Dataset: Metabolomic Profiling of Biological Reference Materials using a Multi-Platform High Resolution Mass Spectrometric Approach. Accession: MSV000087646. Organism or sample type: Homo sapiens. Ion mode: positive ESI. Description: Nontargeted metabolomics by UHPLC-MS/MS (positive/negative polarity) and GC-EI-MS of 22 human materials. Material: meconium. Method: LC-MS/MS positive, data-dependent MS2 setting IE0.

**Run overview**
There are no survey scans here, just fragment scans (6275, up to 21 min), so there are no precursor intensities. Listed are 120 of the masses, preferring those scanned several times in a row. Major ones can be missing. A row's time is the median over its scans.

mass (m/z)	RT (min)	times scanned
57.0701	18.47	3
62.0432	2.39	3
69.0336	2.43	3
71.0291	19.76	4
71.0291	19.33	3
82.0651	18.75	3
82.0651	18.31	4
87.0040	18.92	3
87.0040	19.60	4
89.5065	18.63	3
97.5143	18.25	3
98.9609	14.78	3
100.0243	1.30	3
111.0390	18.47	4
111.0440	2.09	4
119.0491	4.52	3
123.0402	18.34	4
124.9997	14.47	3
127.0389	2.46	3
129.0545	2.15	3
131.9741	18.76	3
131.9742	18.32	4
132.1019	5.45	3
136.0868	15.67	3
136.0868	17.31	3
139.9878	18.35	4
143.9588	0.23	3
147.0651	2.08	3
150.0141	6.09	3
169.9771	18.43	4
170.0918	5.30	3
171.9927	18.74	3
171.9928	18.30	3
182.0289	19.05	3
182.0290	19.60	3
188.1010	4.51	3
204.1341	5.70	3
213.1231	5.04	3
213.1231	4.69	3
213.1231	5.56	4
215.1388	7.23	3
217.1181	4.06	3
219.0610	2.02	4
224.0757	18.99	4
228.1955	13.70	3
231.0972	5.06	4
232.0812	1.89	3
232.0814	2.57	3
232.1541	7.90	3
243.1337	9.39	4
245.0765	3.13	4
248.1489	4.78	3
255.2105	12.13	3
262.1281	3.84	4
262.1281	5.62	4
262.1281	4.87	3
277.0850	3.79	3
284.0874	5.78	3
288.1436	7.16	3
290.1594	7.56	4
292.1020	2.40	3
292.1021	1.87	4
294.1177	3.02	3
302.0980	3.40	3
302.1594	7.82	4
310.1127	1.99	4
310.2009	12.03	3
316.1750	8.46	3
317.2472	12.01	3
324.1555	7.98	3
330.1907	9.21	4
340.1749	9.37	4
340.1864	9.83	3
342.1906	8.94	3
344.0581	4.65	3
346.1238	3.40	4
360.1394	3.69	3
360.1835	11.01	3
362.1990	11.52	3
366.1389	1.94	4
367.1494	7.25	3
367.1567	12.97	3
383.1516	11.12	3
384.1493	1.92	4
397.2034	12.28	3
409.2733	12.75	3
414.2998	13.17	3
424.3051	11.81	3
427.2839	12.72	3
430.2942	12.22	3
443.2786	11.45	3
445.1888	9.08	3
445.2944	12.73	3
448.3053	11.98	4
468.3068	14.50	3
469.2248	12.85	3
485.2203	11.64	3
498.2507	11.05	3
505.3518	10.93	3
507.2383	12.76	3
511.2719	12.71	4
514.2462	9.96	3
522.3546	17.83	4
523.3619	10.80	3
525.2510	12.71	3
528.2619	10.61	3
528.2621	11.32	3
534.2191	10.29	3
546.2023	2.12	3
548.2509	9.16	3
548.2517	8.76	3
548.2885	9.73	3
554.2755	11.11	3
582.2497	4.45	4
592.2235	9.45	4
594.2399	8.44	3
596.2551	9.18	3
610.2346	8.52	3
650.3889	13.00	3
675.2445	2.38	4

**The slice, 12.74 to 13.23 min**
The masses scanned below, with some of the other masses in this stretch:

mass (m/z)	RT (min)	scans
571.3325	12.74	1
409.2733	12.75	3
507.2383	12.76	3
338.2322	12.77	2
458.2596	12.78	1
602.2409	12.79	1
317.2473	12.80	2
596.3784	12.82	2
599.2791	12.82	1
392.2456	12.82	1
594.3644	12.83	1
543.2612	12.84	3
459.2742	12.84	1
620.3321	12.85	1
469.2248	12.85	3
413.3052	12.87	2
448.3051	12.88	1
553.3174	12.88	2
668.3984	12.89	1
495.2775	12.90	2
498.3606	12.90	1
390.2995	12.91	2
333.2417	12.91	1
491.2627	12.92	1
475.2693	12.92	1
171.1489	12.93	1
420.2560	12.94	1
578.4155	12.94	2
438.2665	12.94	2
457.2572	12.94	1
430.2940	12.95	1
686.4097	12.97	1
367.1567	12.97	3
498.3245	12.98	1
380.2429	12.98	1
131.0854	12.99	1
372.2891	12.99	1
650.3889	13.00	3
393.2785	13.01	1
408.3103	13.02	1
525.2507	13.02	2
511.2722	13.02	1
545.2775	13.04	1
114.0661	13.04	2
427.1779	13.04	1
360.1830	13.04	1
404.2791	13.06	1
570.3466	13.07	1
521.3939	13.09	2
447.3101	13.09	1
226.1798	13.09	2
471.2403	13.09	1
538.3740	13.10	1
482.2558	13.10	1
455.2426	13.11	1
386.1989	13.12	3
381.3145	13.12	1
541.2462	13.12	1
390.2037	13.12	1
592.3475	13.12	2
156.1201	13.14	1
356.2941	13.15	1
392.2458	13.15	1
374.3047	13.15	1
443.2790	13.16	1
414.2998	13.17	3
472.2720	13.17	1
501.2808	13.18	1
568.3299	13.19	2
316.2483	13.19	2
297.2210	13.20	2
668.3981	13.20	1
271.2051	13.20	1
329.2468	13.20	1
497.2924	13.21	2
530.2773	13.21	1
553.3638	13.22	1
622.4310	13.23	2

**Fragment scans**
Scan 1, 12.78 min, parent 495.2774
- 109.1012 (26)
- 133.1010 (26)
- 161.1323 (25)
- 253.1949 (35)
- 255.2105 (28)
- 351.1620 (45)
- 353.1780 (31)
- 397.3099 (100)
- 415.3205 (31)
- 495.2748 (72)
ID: Precursor loses SO3 to 415.3205. Formula candidates: C27H43O6S+ 0.89. Under C27H43O6S+: peaks explained: 415.3205 C27H43O3+, 397.3099 C27H41O2+, 353.1780 C19H29O4S+, 351.1620 C19H27O4S+, 255.2105 C19H27+, 253.1949 C19H25+, 161.1323 C12H17+, 133.1010 C10H13+, 109.1012 C8H13+. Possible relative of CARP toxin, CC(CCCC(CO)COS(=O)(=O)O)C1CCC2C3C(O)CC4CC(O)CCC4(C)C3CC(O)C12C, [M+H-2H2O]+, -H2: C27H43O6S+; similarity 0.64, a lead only.

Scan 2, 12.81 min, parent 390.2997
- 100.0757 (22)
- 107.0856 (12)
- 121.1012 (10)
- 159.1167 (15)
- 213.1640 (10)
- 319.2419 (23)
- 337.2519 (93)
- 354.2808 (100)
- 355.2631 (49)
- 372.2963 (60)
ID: Ion formula C24H40NO3+; adduct and structure open.
Annotated peaks:
- 355.2631: C24H35O2+ (loss of H2O + NH3)
- 337.2519: C24H33O+ (loss of 2 H2O + NH3)
- 319.2419: C24H31+
- 213.1640: C16H21+
- 159.1167: C12H15+
- 121.1012: C9H13+
- 107.0856: C8H11+
- 100.0757: C5H10NO+

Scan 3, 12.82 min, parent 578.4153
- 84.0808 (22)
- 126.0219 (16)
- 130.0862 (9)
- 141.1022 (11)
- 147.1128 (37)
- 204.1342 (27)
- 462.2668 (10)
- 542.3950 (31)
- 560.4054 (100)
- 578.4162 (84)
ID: Tentatively CC(CCC(=O)NCC(=O)NC(CCCCN)C(=O)O)C1CCC2C3CCC4CC(O)CCC4(C)C3CC(O)C12C or a related isomer (C32H55N3O6, [M+H]+).
Annotated peaks:
- 578.4162: C32H56N3O6+ (precursor)
- 560.4054: C32H54N3O5+ (loss of H2O)
- 542.3950: C32H52N3O4+ (loss of 2 H2O)
- 204.1342: C8H18N3O3+
- 147.1128: C6H15N2O2+
- 141.1022: C7H13N2O+
- 130.0862: C6H12NO2+
- 84.0808: C5H10N+
Candidates for C32H55N3O6 [M+H]+, with the chance of each:
- CC(CCC(=O)NCC(=O)NC(CCCCN)C(=O)O)C1CCC2C3CCC4CC(O)CCC4(C)C3CC(O)C12C: 0.15
- CC(CCC(=O)NCC(=O)O)C1CCC2C3C(O)CC4CC(NC(CCCCN)C(=O)O)CCC4(C)C3CCC12C: 0.09
- CC(CCC(=O)NCC(=O)NC(CCCCN)C(=O)O)C1CCC2C3CC(O)C4CC(O)CCC4(C)C3CCC12C (in silico): 0.03
- CC(CCC(=O)NCC(=O)NC(CCCCN)C(=O)O)C1CCC2C3C(O)CC4CC(O)CCC4(C)C3CCC12C (in silico): 0.03
- none of these: 0.70

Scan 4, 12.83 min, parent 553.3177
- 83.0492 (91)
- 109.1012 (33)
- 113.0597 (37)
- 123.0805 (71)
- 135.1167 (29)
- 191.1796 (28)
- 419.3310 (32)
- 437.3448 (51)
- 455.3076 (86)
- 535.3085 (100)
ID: Best ion formula, uncertain: C30H49O7S+.
Annotated peaks:
- 535.3085: C30H47O6S+ (loss of H2O)
- 437.3448: C27H49O2S+
- 191.1796: C14H23+
- 135.1167: C10H15+
- 123.0805: C8H11O+
- 113.0597: C6H9O2+
- 109.1012: C8H13+
- 83.0492: C5H7O+

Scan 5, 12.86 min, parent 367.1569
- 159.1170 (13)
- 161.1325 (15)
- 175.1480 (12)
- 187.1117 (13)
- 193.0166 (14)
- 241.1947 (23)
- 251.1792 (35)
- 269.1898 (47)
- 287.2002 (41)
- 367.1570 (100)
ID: Ion C19H27O5S+, likely [M+H]+ of C19H26O5S; structure open.
Annotated peaks:
- 367.1570: C19H27O5S+ (precursor)
- 287.2002: C19H27O2+ (loss of SO3)
- 269.1898: C19H25O+ (loss of H2O4S)
- 241.1947: C18H25+
- 193.0166: C6H9O5S+
- 187.1117: C13H15O+
- 175.1480: C13H19+
- 161.1325: C12H17+
- 159.1170: C12H15+

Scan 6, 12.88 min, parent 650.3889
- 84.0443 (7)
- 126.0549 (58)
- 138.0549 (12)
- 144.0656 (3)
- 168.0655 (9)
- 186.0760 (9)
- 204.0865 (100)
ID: Ion formula C35H56NO10+; adduct and structure open.
Annotated peaks:
- 204.0865: C8H14NO5+
- 186.0760: C8H12NO4+
- 168.0655: C8H10NO3+
- 138.0549: C7H8NO2+
- 126.0549: C6H8NO2+
- 84.0443: C4H6NO+

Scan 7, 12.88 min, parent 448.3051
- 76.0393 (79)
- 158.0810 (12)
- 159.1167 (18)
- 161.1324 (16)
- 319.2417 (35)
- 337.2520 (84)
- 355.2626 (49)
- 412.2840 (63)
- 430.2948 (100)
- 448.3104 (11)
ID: Tentatively glycocholic acid, CC(CCC(=O)NCC(=O)O)C1CCC2C3C(O)CC4CC(O)CCC4(C)C3CC(O)C12C (C26H43NO6, [M+H-H2O]+).
Annotated peaks:
- 448.3104: C26H42NO5+ (precursor)
- 430.2948: C26H40NO4+ (loss of H2O)
- 412.2840: C26H38NO3+ (loss of 2 H2O)
- 355.2626: C24H35O2+ (loss of C2H7NO3)
- 337.2520: C24H33O+
- 319.2417: C24H31+
- 161.1324: C12H17+
- 159.1167: C12H15+
- 158.0810: C7H12NO3+
- 76.0393: C2H6NO2+
Candidates for C26H43NO6 [M+H-H2O]+, with the chance of each:
- glycocholic acid, CC(CCC(=O)NCC(=O)O)C1CCC2C3C(O)CC4CC(O)CCC4(C)C3CC(O)C12C: 0.57
- CC(CCC(=O)NCC(=O)O)C1CCC2C3(O)CCC4CC(O)CCC4(C)C3CC(O)C12C: 0.05
- none of these: 0.38

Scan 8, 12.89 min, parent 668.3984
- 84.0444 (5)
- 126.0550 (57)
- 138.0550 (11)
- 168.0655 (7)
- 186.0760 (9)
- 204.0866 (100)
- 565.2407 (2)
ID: Best ion formula, uncertain: C35H58NO11+.
Annotated peaks:
- 204.0866: C8H14NO5+
- 186.0760: C8H12NO4+
- 168.0655: C8H10NO3+
- 138.0550: C7H8NO2+
- 126.0550: C6H8NO2+
- 84.0444: C4H6NO+

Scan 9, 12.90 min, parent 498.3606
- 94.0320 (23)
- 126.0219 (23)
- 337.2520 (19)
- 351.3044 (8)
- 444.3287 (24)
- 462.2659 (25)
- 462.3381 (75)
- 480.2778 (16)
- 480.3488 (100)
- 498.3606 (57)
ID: Best ion formula, uncertain: C28H52NO4S+.
Annotated peaks:
- 498.3606: C28H52NO4S+ (precursor)
- 480.3488: C28H50NO3S+ (loss of H2O)
- 462.3381: C28H48NO2S+ (loss of 2 H2O)
- 444.3287: C28H46NOS+ (loss of 3 H2O)
- 351.3044: C26H39+
- 126.0219: C2H8NO3S+
- 94.0320: C2H8NOS+

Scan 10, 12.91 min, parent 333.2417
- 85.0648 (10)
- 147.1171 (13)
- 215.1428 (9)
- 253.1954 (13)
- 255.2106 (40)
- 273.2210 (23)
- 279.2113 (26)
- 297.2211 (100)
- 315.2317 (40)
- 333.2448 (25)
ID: Tentatively Alfaxalone, CC(=O)C1CCC2C3CCC4CC(O)CCC4(C)C3C(=O)CC12C or a related isomer (C21H32O3, [M+H]+).
Annotated peaks:
- 333.2448: C21H33O3+ (precursor)
- 315.2317: C21H31O2+ (loss of H2O)
- 297.2211: C21H29O+ (loss of 2 H2O)
- 279.2113: C21H27+ (loss of 3 H2O)
- 273.2210: C19H29O+ (loss of C2H4O2)
- 255.2106: C19H27+ (loss of C2H6O3)
- 253.1954: C19H25+
- 215.1428: C15H19O+
- 147.1171: C11H15+
- 85.0648: C5H9O+
Candidates for C21H32O3 [M+H]+, with the chance of each:
- Alfaxalone, CC(=O)C1CCC2C3CCC4CC(O)CCC4(C)C3C(=O)CC12C: 0.22
- CC(=O)C1CCC2C3CCC4CC(O)CCC4(C)C3C3OC3C12C: 0.07
- CC(=O)C1CCC2C3CCC4CC(O)CCC4(C)C34OC4CC12C: 0.05
- CC1OC2C(=O)C3C(CCC4CC(O)CCC43C)C3CCC1C23C: 0.05
- CC(=O)C1CCC2C3CCC4CCC(O)CC4(C)C3C(=O)CC12C: 0.05
- none of these: 0.56

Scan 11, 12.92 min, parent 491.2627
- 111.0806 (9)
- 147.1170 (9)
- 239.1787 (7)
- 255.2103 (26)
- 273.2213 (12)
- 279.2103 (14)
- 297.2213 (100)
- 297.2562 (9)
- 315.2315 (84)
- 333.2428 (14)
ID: Ion formula C27H39O8+; adduct and structure open.
Annotated peaks:
- 333.2428: C21H33O3+
- 315.2315: C21H31O2+
- 297.2213: C21H29O+
- 279.2103: C21H27+
- 273.2213: C19H29O+
- 255.2103: C19H27+
- 239.1787: C18H23+
- 147.1170: C11H15+
- 111.0806: C7H11O+

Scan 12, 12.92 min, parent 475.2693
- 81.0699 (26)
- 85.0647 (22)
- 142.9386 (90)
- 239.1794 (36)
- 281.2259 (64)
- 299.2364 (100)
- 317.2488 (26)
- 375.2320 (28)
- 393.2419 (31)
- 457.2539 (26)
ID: Best ion formula, uncertain: C27H39O7+.
Annotated peaks:
- 393.2419: C26H33O3+
- 375.2320: C26H31O2+
- 299.2364: C21H31O+
- 281.2259: C21H29+
- 239.1794: C18H23+
- 85.0647: C5H9O+
- 81.0699: C6H9+

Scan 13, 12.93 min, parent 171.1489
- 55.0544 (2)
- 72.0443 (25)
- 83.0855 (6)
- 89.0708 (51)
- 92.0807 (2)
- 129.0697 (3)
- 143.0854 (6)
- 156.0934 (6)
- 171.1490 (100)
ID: Ion C9H19N2O+, likely [M+H]+ of C9H18N2O; structure open.
Annotated peaks:
- 171.1490: C9H19N2O+ (precursor)
- 89.0708: C3H9N2O+ (loss of C6H10)
- 83.0855: C6H11+ (loss of C3H8N2O)
- 72.0443: C3H6NO+ (loss of C6H13N)
- 55.0544: C4H7+
Candidates for C9H18N2O [M+H]+, with the chance of each:
- 3-Cyclohexyl-1,1-dimethylurea, CN(C)C(=O)NC1CCCCC1: 0.27
- none of these: 0.73

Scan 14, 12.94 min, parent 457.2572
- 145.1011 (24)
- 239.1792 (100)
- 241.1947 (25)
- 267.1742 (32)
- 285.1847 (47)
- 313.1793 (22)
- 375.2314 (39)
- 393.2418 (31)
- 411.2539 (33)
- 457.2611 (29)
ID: Best ion formula, uncertain: C27H37O6+.
Annotated peaks:
- 457.2611: C27H37O6+ (precursor)
- 411.2539: C26H35O4+ (loss of CH2O2)
- 393.2418: C26H33O3+ (loss of CH2O2 + H2O)
- 375.2314: C26H31O2+
- 313.1793: C20H25O3+
- 285.1847: C19H25O2+
- 267.1742: C19H23O+
- 241.1947: C18H25+
- 239.1792: C18H23+
- 145.1011: C11H13+

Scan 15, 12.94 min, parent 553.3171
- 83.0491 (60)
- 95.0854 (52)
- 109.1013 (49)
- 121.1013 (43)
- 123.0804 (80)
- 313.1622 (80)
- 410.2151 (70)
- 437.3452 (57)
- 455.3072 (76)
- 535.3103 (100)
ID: Best ion formula, uncertain: C30H49O7S+.
Annotated peaks:
- 535.3103: C30H47O6S+ (loss of H2O)
- 437.3452: C27H49O2S+
- 123.0804: C8H11O+
- 121.1013: C9H13+
- 109.1013: C8H13+
- 95.0854: C7H11+
- 83.0491: C5H7O+

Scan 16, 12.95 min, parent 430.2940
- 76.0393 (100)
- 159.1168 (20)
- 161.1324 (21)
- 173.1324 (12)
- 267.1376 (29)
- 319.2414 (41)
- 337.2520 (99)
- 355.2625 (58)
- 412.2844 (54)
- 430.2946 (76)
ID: Appears at about the same time as scan 7, and the two masses fit one molecule, C26H43NO6, as [M+H-H2O]+ there and [M+H-2H2O]+ here. The ion is then C26H40NO4+.
Annotated peaks:
- 430.2946: C26H40NO4+ (precursor)
- 412.2844: C26H38NO3+ (loss of H2O)
- 355.2625: C24H35O2+ (loss of C2H5NO2)
- 337.2520: C24H33O+ (loss of C2H7NO3)
- 319.2414: C24H31+
- 173.1324: C13H17+
- 161.1324: C12H17+
- 159.1168: C12H15+
- 76.0393: C2H6NO2+

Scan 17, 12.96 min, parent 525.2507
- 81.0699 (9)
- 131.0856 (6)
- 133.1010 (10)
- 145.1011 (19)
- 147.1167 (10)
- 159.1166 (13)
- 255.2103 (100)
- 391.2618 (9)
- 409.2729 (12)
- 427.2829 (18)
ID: Best ion formula, uncertain: C27H41O8S+.
Annotated peaks:
- 427.2829: C27H39O4+ (loss of H2O4S)
- 255.2103: C19H27+
- 159.1166: C12H15+
- 147.1167: C11H15+
- 145.1011: C11H13+
- 133.1010: C10H13+
- 131.0856: C10H11+
- 81.0699: C6H9+

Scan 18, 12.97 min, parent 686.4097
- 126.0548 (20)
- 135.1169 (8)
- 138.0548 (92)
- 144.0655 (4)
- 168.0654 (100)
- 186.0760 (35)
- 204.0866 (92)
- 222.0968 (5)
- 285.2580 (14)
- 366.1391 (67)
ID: Ion C35H60NO12+, likely [M+H]+ of C35H59NO12; structure open.
Annotated peaks:
- 366.1391: C14H24NO10+
- 285.2580: C21H33+
- 222.0968: C8H16NO6+
- 204.0866: C8H14NO5+
- 186.0760: C8H12NO4+
- 168.0654: C8H10NO3+
- 144.0655: C6H10NO3+
- 138.0548: C7H8NO2+
- 135.1169: C10H15+
- 126.0548: C6H8NO2+

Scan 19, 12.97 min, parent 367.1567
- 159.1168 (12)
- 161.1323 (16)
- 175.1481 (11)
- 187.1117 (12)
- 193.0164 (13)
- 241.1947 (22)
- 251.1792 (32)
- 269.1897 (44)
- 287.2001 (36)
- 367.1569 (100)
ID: Ion C19H27O5S+, likely [M+H]+ of C19H26O5S; structure open.
Annotated peaks:
- 367.1569: C19H27O5S+ (precursor)
- 287.2001: C19H27O2+ (loss of SO3)
- 269.1897: C19H25O+ (loss of H2O4S)
- 241.1947: C18H25+
- 193.0164: C6H9O5S+
- 187.1117: C13H15O+
- 175.1481: C13H19+
- 161.1323: C12H17+
- 159.1168: C12H15+

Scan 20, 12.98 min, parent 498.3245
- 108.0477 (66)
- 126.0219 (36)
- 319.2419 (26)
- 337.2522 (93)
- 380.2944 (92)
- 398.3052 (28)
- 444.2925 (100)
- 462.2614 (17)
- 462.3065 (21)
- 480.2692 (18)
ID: Tentatively CC(CCC(=O)NCCS(C)=O)C1CCC2C3C(O)CC4CC(O)CCC4(C)C3CC(O)C12C (C27H47NO5S, [M+H]+).
Annotated peaks:
- 444.2925: C27H42NO2S+ (loss of 3 H2O)
- 398.3052: C26H40NO2+
- 380.2944: C26H38NO+
- 337.2522: C24H33O+
- 319.2419: C24H31+
- 126.0219: C2H8NO3S+
- 108.0477: C3H10NOS+
Candidates for C27H47NO5S [M+H]+, with the chance of each:
- CC(CCC(=O)NCCS(C)=O)C1CCC2C3C(O)CC4CC(O)CCC4(C)C3CC(O)C12C: 0.54
- none of these: 0.46

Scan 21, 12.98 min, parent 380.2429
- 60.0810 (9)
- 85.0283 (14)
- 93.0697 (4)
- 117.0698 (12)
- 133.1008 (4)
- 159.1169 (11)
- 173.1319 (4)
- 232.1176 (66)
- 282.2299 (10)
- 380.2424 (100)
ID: A weak lead: CAR 14:4;O, C21H33NO5, [M+H]+.
Annotated peaks:
- 380.2424: C21H34NO5+ (precursor)
- 232.1176: C10H18NO5+
- 173.1319: C13H17+
- 159.1169: C12H15+
- 133.1008: C10H13+
- 117.0698: C9H9+
- 93.0697: C7H9+
- 85.0283: C4H5O2+
- 60.0810: C3H10N+

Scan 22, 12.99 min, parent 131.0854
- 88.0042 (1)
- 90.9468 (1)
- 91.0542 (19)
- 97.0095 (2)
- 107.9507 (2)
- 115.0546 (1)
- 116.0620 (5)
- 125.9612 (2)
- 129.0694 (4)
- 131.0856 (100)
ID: Ion formula C10H11+; adduct and structure open. Likely class: Benzene and substituted derivatives.
Annotated peaks:
- 131.0856: C10H11+ (precursor)
- 116.0620: C9H8+•
- 115.0546: C9H7+ (loss of CH4)
- 91.0542: C7H7+ (loss of C3H4)

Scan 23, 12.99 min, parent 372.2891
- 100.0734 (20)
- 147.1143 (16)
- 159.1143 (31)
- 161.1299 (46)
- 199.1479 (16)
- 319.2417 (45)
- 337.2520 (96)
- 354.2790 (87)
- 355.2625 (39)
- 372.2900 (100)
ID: Ion formula C24H38NO2+; adduct and structure open. Likely class: Steroids and steroid derivatives.
Annotated peaks:
- 372.2900: C24H38NO2+ (precursor)
- 355.2625: C24H35O2+ (loss of NH3)
- 354.2790: C24H36NO+ (loss of H2O)
- 337.2520: C24H33O+ (loss of H2O + NH3)
- 319.2417: C24H31+ (loss of 2 H2O + NH3)
- 199.1479: C15H19+

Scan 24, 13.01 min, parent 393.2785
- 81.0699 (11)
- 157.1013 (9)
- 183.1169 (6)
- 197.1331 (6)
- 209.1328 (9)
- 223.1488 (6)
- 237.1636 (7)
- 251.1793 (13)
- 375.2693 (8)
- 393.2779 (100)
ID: Ion formula C27H37O2+; adduct and structure open.
Annotated peaks:
- 393.2779: C27H37O2+ (precursor)
- 375.2693: C27H35O+ (loss of H2O)
- 251.1793: C19H23+
- 237.1636: C18H21+
- 223.1488: C17H19+
- 209.1328: C16H17+
- 197.1331: C15H17+
- 183.1169: C14H15+
- 157.1013: C12H13+
- 81.0699: C6H9+

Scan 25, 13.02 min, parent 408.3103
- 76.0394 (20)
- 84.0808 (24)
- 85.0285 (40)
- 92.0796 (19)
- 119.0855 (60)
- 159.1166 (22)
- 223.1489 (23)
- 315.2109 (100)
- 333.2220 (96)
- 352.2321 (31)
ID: Best ion formula, uncertain: C24H42NO4+.
Annotated peaks:
- 223.1489: C17H19+
- 159.1166: C12H15+
- 119.0855: C9H11+
- 85.0285: C4H5O2+
- 84.0808: C5H10N+
- 76.0394: C2H6NO2+
Candidates for C24H38O4 [M+NH4]+, with the chance of each:
- Apocholic acid, CC(CCC(=O)O)C1CCC2=C3CCC4CC(O)CCC4(C)C3CC(O)C21C: 0.07
- Larixyl acetate, C=CC(C)(CCC1C(=C)CC(OC(C)=O)C2C(C)(C)CCCC12C)OC(C)=O: 0.04
- none of these: 0.89

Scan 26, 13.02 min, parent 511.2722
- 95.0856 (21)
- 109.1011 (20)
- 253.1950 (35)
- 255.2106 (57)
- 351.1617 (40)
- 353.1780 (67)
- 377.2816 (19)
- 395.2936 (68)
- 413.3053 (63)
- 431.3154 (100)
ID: Ion C27H43O7S+, likely [M+H]+ of C27H42O7S; structure open.
Annotated peaks:
- 431.3154: C27H43O4+ (loss of SO3)
- 413.3053: C27H41O3+ (loss of H2O4S)
- 353.1780: C19H29O4S+
- 351.1617: C19H27O4S+
- 255.2106: C19H27+
- 253.1950: C19H25+
- 109.1011: C8H13+
- 95.0856: C7H11+

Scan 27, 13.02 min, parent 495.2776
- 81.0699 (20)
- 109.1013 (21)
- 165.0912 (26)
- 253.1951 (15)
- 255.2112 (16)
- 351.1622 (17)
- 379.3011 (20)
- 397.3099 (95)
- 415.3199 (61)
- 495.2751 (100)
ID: Precursor loses SO3 to 415.3199. Small ions: 165.0912 C10H13O2+, 109.1013 C8H13+, 81.0699 C6H9+. Formula candidates: C27H43O6S+ 0.29. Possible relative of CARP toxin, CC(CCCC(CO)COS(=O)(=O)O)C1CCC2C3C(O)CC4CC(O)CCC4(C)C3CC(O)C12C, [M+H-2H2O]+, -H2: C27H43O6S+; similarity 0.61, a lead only.

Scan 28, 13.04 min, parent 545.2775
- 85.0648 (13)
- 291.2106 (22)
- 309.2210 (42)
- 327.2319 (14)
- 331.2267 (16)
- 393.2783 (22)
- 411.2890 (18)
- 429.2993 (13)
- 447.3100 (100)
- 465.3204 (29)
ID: Best ion formula, uncertain: C27H45O9S+.
Annotated peaks:
- 465.3204: C27H45O6+ (loss of SO3)
- 447.3100: C27H43O5+ (loss of H2O4S)
- 331.2267: C21H31O3+
- 327.2319: C22H31O2+
- 291.2106: C22H27+
- 85.0648: C5H9O+

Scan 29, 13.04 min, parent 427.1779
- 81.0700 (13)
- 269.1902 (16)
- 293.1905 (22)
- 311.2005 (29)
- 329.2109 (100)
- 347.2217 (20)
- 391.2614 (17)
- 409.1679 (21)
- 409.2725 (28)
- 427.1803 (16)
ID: Ion C21H31O7S+, likely [M+H]+ of C21H30O7S; structure open.
Annotated peaks:
- 427.1803: C21H31O7S+ (precursor)
- 409.1679: C21H29O6S+ (loss of H2O)
- 347.2217: C21H31O4+ (loss of SO3)
- 329.2109: C21H29O3+ (loss of H2O4S)
- 269.1902: C19H25O+
- 81.0700: C6H9+

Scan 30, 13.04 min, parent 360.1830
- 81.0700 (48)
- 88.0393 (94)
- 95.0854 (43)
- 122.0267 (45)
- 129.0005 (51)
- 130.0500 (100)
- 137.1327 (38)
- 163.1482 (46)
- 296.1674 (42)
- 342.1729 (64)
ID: Precursor loses H2O to 342.1729, CH2O2 + H2O to 296.1674. Formula candidates: C17H30NO5S+ 0.88. The first would be C17H29NO5S as [M+H]+. Under C17H30NO5S+: assigned product ions: 342.1729 C17H28NO4S+, 296.1674 C16H26NO2S+, 163.1482 C12H19+, 137.1327 C10H17+, 130.0500 C5H8NO3+, 129.0005 C5H5O2S+, 122.0267 C3H8NO2S+, 95.0854 C7H11+, 88.0393 C3H6NO2+, 81.0700 C6H9+.

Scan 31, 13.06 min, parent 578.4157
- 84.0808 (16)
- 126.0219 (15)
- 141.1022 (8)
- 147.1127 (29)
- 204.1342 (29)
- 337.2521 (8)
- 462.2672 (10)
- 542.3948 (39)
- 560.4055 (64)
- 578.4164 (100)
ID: Tentatively CC(CCC(=O)NCC(=O)NC(CCCCN)C(=O)O)C1CCC2C3CCC4CC(O)CCC4(C)C3CC(O)C12C or a related isomer (C32H55N3O6, [M+H]+).
Annotated peaks:
- 578.4164: C32H56N3O6+ (precursor)
- 560.4055: C32H54N3O5+ (loss of H2O)
- 542.3948: C32H52N3O4+ (loss of 2 H2O)
- 204.1342: C8H18N3O3+
- 147.1127: C6H15N2O2+
- 141.1022: C7H13N2O+
- 84.0808: C5H10N+
Candidates for C32H55N3O6 [M+H]+, with the chance of each:
- CC(CCC(=O)NCC(=O)NC(CCCCN)C(=O)O)C1CCC2C3CCC4CC(O)CCC4(C)C3CC(O)C12C: 0.15
- CC(CCC(=O)NCC(=O)O)C1CCC2C3C(O)CC4CC(NC(CCCCN)C(=O)O)CCC4(C)C3CCC12C: 0.09
- CC(CCC(=O)NCC(=O)NC(CCCCN)C(=O)O)C1CCC2C3CC(O)C4CC(O)CCC4(C)C3CCC12C (in silico): 0.03
- CC(CCC(=O)NCC(=O)NC(CCCCN)C(=O)O)C1CCC2C3C(O)CC4CC(O)CCC4(C)C3CCC12C (in silico): 0.03
- none of these: 0.70

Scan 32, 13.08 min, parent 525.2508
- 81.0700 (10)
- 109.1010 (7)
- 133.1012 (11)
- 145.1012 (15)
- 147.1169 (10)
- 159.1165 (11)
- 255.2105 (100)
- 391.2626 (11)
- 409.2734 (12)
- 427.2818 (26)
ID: Best ion formula, uncertain: C27H41O8S+.
Annotated peaks:
- 255.2105: C19H27+
- 159.1165: C12H15+
- 147.1169: C11H15+
- 145.1012: C11H13+
- 133.1012: C10H13+
- 109.1010: C8H13+
- 81.0700: C6H9+

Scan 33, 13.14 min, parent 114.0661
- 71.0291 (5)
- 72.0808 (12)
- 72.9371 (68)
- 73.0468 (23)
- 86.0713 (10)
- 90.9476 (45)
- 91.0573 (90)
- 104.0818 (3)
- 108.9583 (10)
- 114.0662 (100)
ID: Best ion formula, uncertain: C4H8N3O+. The call may need more than this one scan. Much of the strong signal is not assigned to this ion.

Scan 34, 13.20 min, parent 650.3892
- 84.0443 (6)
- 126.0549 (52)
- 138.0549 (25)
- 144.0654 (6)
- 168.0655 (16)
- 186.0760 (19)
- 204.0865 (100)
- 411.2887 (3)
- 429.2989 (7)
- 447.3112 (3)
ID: Ion formula C35H56NO10+; adduct and structure open.
Annotated peaks:
- 429.2989: C27H41O4+
- 204.0865: C8H14NO5+
- 186.0760: C8H12NO4+
- 168.0655: C8H10NO3+
- 144.0654: C6H10NO3+
- 138.0549: C7H8NO2+
- 126.0549: C6H8NO2+
- 84.0443: C4H6NO+

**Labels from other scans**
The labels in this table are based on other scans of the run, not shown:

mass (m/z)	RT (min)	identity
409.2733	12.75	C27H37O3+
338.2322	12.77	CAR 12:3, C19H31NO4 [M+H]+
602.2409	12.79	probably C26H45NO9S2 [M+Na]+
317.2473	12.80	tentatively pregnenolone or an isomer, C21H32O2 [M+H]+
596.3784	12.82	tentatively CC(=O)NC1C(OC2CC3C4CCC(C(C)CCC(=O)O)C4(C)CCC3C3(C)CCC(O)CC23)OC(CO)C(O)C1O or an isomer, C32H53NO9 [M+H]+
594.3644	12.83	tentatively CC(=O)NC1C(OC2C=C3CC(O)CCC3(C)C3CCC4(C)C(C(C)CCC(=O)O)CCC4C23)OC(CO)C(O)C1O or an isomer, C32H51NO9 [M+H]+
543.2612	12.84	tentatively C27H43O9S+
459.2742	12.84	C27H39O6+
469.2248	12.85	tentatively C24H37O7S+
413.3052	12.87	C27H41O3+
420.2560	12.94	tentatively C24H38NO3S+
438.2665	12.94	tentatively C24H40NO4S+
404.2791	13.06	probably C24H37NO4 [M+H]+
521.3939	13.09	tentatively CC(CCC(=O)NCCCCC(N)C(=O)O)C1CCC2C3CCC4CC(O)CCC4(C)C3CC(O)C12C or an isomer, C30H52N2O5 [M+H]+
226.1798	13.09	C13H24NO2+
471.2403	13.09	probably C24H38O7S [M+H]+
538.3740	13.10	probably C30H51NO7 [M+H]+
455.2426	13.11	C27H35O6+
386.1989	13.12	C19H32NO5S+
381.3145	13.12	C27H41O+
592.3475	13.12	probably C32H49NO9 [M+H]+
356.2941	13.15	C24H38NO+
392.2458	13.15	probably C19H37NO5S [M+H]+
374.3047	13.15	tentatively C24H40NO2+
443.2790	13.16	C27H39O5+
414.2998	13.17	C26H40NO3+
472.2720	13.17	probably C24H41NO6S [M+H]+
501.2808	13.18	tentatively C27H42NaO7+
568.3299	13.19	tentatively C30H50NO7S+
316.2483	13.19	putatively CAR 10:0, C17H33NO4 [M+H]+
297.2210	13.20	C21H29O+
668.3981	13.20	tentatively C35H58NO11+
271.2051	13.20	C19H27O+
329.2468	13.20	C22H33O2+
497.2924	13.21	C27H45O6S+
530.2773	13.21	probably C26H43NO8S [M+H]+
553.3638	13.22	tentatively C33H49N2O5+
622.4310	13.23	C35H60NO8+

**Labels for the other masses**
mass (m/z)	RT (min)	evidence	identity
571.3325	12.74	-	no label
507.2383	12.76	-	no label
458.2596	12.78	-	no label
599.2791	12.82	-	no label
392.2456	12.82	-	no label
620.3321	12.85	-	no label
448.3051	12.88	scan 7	tentatively glycocholic acid, C26H43NO6 [M+H-H2O]+
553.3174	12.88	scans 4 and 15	tentatively C30H49O7S+
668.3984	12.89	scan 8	tentatively C35H58NO11+
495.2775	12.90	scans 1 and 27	no label
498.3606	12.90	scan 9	tentatively C28H52NO4S+
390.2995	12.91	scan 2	C24H40NO3+
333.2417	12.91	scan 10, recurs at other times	tentatively Alfaxalone or an isomer, C21H32O3 [M+H]+ (perhaps background, or a peak's tail)
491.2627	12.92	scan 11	C27H39O8+
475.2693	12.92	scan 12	tentatively C27H39O7+
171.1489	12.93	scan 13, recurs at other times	probably C9H18N2O [M+H]+ (perhaps background, or a peak's tail)
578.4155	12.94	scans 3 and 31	tentatively CC(CCC(=O)NCC(=O)NC(CCCCN)C(=O)O)C1CCC2C3CCC4CC(O)CCC4(C)C3CC(O)C12C or an isomer, C32H55N3O6 [M+H]+
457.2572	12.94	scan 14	tentatively C27H37O6+
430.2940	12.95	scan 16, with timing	probably [M+H-2H2O]+ of the molecule that gives 448.3051 (tentatively glycocholic acid)
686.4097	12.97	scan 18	probably C35H59NO12 [M+H]+
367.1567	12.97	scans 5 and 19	probably C19H26O5S [M+H]+
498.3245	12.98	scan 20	tentatively CC(CCC(=O)NCCS(C)=O)C1CCC2C3C(O)CC4CC(O)CCC4(C)C3CC(O)C12C, C27H47NO5S [M+H]+
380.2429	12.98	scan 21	tentatively CAR 14:4;O, C21H33NO5 [M+H]+
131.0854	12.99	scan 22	C10H11+
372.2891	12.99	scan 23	C24H38NO2+
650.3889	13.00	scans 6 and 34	C35H56NO10+
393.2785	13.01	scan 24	C27H37O2+
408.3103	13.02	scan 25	tentatively C24H42NO4+
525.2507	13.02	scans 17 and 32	tentatively C27H41O8S+
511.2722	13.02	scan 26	probably C27H42O7S [M+H]+
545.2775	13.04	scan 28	tentatively C27H45O9S+
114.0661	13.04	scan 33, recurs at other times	tentatively C4H8N3O+ (the spectrum may be mixed) (perhaps background, or a peak's tail)
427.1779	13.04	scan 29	probably C21H30O7S [M+H]+
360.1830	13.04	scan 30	no label
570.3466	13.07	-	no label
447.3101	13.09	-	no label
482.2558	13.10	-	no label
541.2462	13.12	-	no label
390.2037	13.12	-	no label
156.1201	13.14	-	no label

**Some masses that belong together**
- At 12.88 min, 2 masses probably come from one molecule, tentatively glycocholic acid (C26H43NO6): 448.3051 [M+H-H2O]+ and 430.2940 [M+H-2H2O]+.